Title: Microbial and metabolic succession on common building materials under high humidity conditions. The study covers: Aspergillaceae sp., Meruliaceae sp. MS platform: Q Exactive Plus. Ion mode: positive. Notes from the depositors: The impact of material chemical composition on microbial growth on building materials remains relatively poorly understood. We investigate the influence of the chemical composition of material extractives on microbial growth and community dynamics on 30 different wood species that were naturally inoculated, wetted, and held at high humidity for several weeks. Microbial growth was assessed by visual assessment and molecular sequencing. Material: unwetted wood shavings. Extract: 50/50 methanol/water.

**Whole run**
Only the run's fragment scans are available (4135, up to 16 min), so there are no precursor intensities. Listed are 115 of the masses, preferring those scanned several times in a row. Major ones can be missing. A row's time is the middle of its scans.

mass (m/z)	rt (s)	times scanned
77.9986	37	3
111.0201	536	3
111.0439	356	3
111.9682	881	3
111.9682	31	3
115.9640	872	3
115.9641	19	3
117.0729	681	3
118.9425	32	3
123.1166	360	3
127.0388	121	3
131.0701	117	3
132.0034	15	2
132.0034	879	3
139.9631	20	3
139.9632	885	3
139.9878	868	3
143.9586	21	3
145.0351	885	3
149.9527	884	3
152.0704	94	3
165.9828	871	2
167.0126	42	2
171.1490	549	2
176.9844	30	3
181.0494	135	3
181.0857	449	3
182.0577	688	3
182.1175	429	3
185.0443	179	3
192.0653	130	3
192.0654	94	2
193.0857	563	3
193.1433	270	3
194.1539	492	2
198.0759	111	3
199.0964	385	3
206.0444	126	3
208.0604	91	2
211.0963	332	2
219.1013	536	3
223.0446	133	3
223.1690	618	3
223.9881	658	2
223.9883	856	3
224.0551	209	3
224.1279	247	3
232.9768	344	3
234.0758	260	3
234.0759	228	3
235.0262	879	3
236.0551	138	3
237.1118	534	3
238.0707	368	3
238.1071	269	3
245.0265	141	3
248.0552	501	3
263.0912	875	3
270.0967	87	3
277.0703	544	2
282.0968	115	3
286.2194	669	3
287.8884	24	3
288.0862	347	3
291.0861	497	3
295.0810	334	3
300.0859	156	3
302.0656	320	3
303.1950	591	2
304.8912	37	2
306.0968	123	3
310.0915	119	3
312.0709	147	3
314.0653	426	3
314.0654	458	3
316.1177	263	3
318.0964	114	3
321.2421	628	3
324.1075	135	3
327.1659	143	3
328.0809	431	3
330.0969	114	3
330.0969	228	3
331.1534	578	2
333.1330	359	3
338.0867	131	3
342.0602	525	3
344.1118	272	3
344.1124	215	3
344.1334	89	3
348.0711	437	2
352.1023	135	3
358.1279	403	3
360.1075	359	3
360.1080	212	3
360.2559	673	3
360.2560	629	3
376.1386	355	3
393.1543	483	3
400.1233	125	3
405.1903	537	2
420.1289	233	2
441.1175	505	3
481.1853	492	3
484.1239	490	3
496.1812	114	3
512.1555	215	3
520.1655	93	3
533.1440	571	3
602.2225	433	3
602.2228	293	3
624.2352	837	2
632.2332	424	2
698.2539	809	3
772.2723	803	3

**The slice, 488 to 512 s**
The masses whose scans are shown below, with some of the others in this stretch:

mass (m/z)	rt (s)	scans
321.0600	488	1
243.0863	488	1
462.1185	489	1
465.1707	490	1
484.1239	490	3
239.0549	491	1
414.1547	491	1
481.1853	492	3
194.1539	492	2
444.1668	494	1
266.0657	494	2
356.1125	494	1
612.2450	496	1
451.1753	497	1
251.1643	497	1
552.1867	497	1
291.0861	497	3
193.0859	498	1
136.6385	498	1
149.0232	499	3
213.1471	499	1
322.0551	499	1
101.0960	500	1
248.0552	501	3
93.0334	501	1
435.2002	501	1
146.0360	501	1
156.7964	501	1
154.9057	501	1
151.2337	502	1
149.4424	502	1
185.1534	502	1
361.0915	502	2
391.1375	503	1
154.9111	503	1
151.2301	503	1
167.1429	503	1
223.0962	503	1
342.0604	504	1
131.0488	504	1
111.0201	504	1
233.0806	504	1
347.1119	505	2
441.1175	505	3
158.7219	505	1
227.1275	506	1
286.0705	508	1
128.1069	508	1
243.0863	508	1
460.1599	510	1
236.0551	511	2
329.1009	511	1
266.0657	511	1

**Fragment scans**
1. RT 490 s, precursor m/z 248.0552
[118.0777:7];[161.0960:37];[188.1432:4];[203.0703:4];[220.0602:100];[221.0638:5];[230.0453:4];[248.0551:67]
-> Ion C12H10NO5+, likely [M+H]+ of C12H9NO5; structure open.
Fragment ions:
  248.0551: C12H10NO5+ precursor
  230.0453: C12H8NO4+ (loss of H2O)
  220.0602: C11H10NO4+ (loss of CO)

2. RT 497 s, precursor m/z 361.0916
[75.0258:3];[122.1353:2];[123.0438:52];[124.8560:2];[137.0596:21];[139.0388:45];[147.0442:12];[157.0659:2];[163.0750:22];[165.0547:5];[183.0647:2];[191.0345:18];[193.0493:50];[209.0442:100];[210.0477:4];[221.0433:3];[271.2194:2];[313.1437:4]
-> Ion C18H17O8+, likely [M+H]+ of C18H16O8; structure open.
Fragment ions:
  209.0442: C10H9O5+
  193.0493: C10H9O4+
  191.0345: C10H7O4+
  165.0547: C9H9O3+
  163.0750: C10H11O2+
  147.0442: C9H7O2+
  139.0388: C7H7O3+
  137.0596: C8H9O2+
  123.0438: C7H7O2+

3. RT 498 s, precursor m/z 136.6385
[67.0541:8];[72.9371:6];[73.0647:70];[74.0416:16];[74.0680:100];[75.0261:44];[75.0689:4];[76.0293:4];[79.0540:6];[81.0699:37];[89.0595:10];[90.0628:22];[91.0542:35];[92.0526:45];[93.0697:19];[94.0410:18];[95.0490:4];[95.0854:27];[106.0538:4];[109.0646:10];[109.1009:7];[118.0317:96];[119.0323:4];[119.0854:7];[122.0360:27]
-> No confident formula. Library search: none.

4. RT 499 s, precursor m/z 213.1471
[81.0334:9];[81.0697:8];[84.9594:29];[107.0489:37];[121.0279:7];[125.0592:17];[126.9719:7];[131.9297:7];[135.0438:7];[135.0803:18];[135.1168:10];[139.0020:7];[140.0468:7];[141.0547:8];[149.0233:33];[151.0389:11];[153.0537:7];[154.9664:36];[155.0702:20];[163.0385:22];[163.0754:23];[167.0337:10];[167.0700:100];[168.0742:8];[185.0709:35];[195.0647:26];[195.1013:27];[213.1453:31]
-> Best ion formula, uncertain: C10H22NaO3+. Another ion of the same compound would help confirm this. Some main peaks are unassigned, so the spectrum may be mixed.

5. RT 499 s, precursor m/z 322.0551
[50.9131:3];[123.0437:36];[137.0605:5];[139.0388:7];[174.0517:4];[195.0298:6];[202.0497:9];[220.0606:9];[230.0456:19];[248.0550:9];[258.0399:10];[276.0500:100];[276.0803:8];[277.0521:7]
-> Best formula C14H11NO8 as [M+H]+; not identified further.
Fragment ions:
  276.0500: C13H10NO6+ (loss of CH2O2)
  258.0399: C13H8NO5+ (loss of CH2O2 + H2O)
  248.0550: C12H10NO5+ (loss of C2H2O3)
  230.0456: C12H8NO4+ (loss of C2H4O4)
  220.0606: C11H10NO4+
  202.0497: C11H8NO3+
  139.0388: C7H7O3+
  137.0605: C8H9O2+
  123.0437: C7H7O2+

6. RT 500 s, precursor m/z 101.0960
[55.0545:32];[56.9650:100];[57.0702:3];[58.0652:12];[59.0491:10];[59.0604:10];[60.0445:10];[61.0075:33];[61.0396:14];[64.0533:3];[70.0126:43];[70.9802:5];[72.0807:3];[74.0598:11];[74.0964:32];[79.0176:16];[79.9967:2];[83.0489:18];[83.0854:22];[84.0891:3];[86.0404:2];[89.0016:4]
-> Ion C6H13O+, likely [M+H]+ of C6H12O; structure open. Some main peaks are unassigned, so the spectrum may be mixed.

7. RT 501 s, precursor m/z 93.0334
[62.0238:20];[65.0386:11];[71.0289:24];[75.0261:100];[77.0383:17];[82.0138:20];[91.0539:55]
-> Best ion formula, uncertain: C6H5O+. Another ion of the same compound would help confirm this.

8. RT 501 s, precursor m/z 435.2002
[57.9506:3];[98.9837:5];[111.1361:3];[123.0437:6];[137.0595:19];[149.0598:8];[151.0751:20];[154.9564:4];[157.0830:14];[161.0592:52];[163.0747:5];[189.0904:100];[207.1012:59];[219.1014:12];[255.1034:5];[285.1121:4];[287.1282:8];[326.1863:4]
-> Ion C23H31O8+, likely [M+H]+ of C23H30O8; structure open.
Ranked candidates for C23H30O8 [M+H]+:
  COc1cc(C2Oc3c(OC)cc(CCCO)cc3C2CO)ccc1OC(CO)CO 0.26
  COc1cc(C2Oc3c(OC)cc(CCCO)cc3C2CO)ccc1OC(O)CCO 0.05
  something else 0.69
Fragment ions:
  287.1282: C17H19O4+
  285.1121: C17H17O4+
  219.1014: C13H15O3+
  207.1012: C12H15O3+
  189.0904: C12H13O2+
  163.0747: C10H11O2+
  161.0592: C10H9O2+
  151.0751: C9H11O2+
  149.0598: C9H9O2+
  137.0595: C8H9O2+
  123.0437: C7H7O2+

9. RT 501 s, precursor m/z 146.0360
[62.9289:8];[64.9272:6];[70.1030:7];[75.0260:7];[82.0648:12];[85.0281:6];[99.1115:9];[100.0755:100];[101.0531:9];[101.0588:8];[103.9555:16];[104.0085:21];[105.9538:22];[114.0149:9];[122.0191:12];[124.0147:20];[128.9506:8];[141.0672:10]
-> Small ions: 82.0648 C5H8N+. No confident formula. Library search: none.

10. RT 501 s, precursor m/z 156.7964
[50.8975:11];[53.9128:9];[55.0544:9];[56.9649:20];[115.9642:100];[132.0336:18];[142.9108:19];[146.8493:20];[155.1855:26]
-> Reads as inorganic or metal-containing ion.

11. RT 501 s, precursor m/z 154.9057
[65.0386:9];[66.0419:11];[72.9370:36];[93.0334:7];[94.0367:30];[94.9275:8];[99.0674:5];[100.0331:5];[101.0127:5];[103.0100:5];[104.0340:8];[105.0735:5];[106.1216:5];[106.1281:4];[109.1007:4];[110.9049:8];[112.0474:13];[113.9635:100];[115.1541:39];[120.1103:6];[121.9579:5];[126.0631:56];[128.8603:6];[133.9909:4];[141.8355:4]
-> No confident formula. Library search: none.

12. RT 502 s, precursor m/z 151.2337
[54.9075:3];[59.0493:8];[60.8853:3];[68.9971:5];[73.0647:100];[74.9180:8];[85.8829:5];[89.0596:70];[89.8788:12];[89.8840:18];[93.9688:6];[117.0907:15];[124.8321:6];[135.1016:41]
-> No confident formula. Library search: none.

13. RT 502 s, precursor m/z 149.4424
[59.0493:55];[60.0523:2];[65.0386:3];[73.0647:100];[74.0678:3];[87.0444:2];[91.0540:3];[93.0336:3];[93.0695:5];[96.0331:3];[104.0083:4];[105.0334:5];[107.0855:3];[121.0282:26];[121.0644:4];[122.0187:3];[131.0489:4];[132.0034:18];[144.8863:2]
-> No confident formula. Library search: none.

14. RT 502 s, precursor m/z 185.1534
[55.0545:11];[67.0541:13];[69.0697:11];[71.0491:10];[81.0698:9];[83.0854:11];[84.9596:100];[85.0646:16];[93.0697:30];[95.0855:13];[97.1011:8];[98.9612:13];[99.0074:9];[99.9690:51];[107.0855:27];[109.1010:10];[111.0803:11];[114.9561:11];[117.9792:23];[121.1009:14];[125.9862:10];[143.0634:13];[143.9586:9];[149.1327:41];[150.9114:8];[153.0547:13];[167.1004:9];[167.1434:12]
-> Ion C11H21O2+, likely [M+H]+ of C11H20O2; structure open.

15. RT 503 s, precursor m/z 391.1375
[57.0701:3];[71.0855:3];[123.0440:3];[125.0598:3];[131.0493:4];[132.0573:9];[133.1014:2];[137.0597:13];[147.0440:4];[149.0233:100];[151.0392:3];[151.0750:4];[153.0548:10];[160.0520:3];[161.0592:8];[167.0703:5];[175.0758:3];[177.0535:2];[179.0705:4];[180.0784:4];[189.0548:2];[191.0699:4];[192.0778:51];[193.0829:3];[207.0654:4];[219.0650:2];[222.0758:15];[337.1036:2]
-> Ion C20H23O8+, likely [M+H]+ of C20H22O8; structure open.
Fragment ions:
  207.0654: C11H11O4+
  192.0778: C11H12O3+•
  167.0703: C9H11O3+
  161.0592: C10H9O2+
  153.0548: C8H9O3+
  151.0750: C9H11O2+
  149.0233: C8H5O3+
  147.0440: C9H7O2+
  137.0597: C8H9O2+

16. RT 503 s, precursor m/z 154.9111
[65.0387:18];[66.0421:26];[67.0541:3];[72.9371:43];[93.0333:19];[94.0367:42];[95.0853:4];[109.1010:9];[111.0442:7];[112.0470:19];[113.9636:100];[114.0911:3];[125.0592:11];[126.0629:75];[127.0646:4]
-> No confident formula. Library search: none.

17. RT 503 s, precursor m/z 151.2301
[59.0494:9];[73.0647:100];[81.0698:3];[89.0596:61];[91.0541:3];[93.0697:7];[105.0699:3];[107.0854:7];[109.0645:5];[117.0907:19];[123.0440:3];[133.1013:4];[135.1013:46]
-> No confident formula. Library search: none.

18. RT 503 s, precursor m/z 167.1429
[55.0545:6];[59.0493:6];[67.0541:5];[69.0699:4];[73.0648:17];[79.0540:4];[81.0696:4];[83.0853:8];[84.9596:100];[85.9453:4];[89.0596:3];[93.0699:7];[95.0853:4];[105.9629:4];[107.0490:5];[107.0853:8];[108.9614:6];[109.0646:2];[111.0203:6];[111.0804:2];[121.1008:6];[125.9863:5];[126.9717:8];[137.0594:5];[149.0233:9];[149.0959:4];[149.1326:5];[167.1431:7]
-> Comes out with scan 14, and together they fit one molecule, C11H20O2, as [M+H]+ there and [M+H-H2O]+ here. So this ion is probably C11H19O+.

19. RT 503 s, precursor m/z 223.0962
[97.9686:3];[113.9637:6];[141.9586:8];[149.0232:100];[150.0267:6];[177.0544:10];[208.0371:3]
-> [M+H]+ of C12H14O4; best candidate, uncertain: Diethyl phthalate, CCOC(=O)c1ccccc1C(=O)OCC. Class: Benzene and substituted derivatives.
Ranked candidates for C12H14O4 [M+H]+:
  Diethyl phthalate, CCOC(=O)c1ccccc1C(=O)OCC 0.63
  something else 0.37
Fragment ions:
  177.0544: C10H9O3+ (loss of C2H6O)
  149.0232: C8H5O3+ (loss of C4H10O)

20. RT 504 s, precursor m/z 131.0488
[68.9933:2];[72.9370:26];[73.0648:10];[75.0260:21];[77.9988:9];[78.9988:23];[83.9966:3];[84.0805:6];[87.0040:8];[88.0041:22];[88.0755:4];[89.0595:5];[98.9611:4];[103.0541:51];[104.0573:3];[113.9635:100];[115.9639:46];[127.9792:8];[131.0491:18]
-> Best ion formula, uncertain: C9H7O+. Possibly formed in the source. Some main peaks are unassigned, so the spectrum may be mixed.

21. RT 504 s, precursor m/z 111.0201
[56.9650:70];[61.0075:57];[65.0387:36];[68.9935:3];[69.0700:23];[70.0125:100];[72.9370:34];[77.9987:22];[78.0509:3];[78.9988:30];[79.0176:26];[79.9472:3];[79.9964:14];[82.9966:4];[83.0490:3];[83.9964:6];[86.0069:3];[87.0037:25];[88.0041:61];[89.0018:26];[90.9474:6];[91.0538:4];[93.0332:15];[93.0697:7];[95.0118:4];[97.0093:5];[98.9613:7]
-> No confident formula. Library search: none.

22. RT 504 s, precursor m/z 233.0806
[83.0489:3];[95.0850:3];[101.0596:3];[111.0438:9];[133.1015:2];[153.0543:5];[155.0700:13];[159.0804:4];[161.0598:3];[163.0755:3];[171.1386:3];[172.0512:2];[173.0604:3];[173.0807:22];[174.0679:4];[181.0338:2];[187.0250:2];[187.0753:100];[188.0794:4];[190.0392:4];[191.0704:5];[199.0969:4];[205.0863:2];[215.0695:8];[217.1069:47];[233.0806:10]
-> Ion C13H13O4+, likely [M+H]+ of C13H12O4; structure open.
Fragment ions:
  233.0806: C13H13O4+ precursor
  215.0695: C13H11O3+ (loss of H2O)
  191.0704: C11H11O3+ (loss of C2H2O)
  187.0753: C12H11O2+ (loss of CH2O2)
  153.0543: C8H9O3+ (loss of C5H4O)
  111.0438: C6H7O2+

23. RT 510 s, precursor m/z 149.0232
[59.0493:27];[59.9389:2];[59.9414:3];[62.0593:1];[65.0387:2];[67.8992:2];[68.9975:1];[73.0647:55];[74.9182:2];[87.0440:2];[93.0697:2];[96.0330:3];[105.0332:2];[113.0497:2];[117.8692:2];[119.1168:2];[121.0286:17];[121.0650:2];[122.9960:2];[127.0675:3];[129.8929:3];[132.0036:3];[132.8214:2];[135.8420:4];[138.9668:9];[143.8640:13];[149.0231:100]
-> Best ion formula, uncertain: C8H5O3+. Possibly formed in the source.

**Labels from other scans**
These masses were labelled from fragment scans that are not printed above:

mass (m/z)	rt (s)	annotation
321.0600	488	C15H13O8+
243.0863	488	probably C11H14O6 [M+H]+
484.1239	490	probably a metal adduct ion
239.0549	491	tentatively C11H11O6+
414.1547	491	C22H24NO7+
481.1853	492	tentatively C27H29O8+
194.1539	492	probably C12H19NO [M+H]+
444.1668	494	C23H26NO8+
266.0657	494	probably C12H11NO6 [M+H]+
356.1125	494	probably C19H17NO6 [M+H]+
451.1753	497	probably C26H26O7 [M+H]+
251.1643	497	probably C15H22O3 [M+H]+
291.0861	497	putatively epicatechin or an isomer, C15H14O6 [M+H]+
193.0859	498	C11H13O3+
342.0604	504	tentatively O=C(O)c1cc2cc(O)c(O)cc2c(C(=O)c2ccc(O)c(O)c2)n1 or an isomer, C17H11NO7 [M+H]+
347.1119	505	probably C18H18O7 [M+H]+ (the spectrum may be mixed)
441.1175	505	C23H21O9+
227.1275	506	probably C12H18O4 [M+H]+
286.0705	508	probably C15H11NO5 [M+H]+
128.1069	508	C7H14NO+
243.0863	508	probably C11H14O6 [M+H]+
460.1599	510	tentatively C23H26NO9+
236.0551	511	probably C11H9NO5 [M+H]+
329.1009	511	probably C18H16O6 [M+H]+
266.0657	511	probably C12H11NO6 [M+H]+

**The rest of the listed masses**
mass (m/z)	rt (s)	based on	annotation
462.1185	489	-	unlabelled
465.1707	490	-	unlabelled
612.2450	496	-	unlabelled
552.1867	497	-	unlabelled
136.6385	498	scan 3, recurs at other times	unlabelled (perhaps background, or a peak's tail)
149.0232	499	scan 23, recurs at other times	tentatively C8H5O3+ (perhaps background, or a peak's tail)
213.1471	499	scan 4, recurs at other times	tentatively C10H22NaO3+ (the spectrum may be mixed) (perhaps background, or a peak's tail)
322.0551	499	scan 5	probably C14H11NO8 [M+H]+
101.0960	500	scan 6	probably C6H12O [M+H]+ (the spectrum may be mixed)
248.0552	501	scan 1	probably C12H9NO5 [M+H]+
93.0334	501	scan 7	tentatively C6H5O+
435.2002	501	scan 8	probably C23H30O8 [M+H]+
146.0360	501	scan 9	unlabelled
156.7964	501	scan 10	probably an inorganic or metal-containing ion
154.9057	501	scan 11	unlabelled
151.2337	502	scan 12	unlabelled
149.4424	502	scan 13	unlabelled
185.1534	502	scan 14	probably C11H20O2 [M+H]+
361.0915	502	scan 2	probably C18H16O8 [M+H]+
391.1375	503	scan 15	probably C20H22O8 [M+H]+
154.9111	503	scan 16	unlabelled
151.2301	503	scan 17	unlabelled
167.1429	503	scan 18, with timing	probably [M+H-H2O]+ of the molecule that gives 185.1534 (C11H20O2)
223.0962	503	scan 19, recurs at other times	tentatively Diethyl phthalate, C12H14O4 [M+H]+, usually a lab contaminant (perhaps background, or a peak's tail)
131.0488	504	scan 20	tentatively C9H7O+ (the spectrum may be mixed)
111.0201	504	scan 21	unlabelled
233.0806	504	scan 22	probably C13H12O4 [M+H]+
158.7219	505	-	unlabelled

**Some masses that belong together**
- At 502 s, 2 masses probably come from one molecule, C11H20O2: 185.1534 [M+H]+ and 167.1429 [M+H-H2O]+.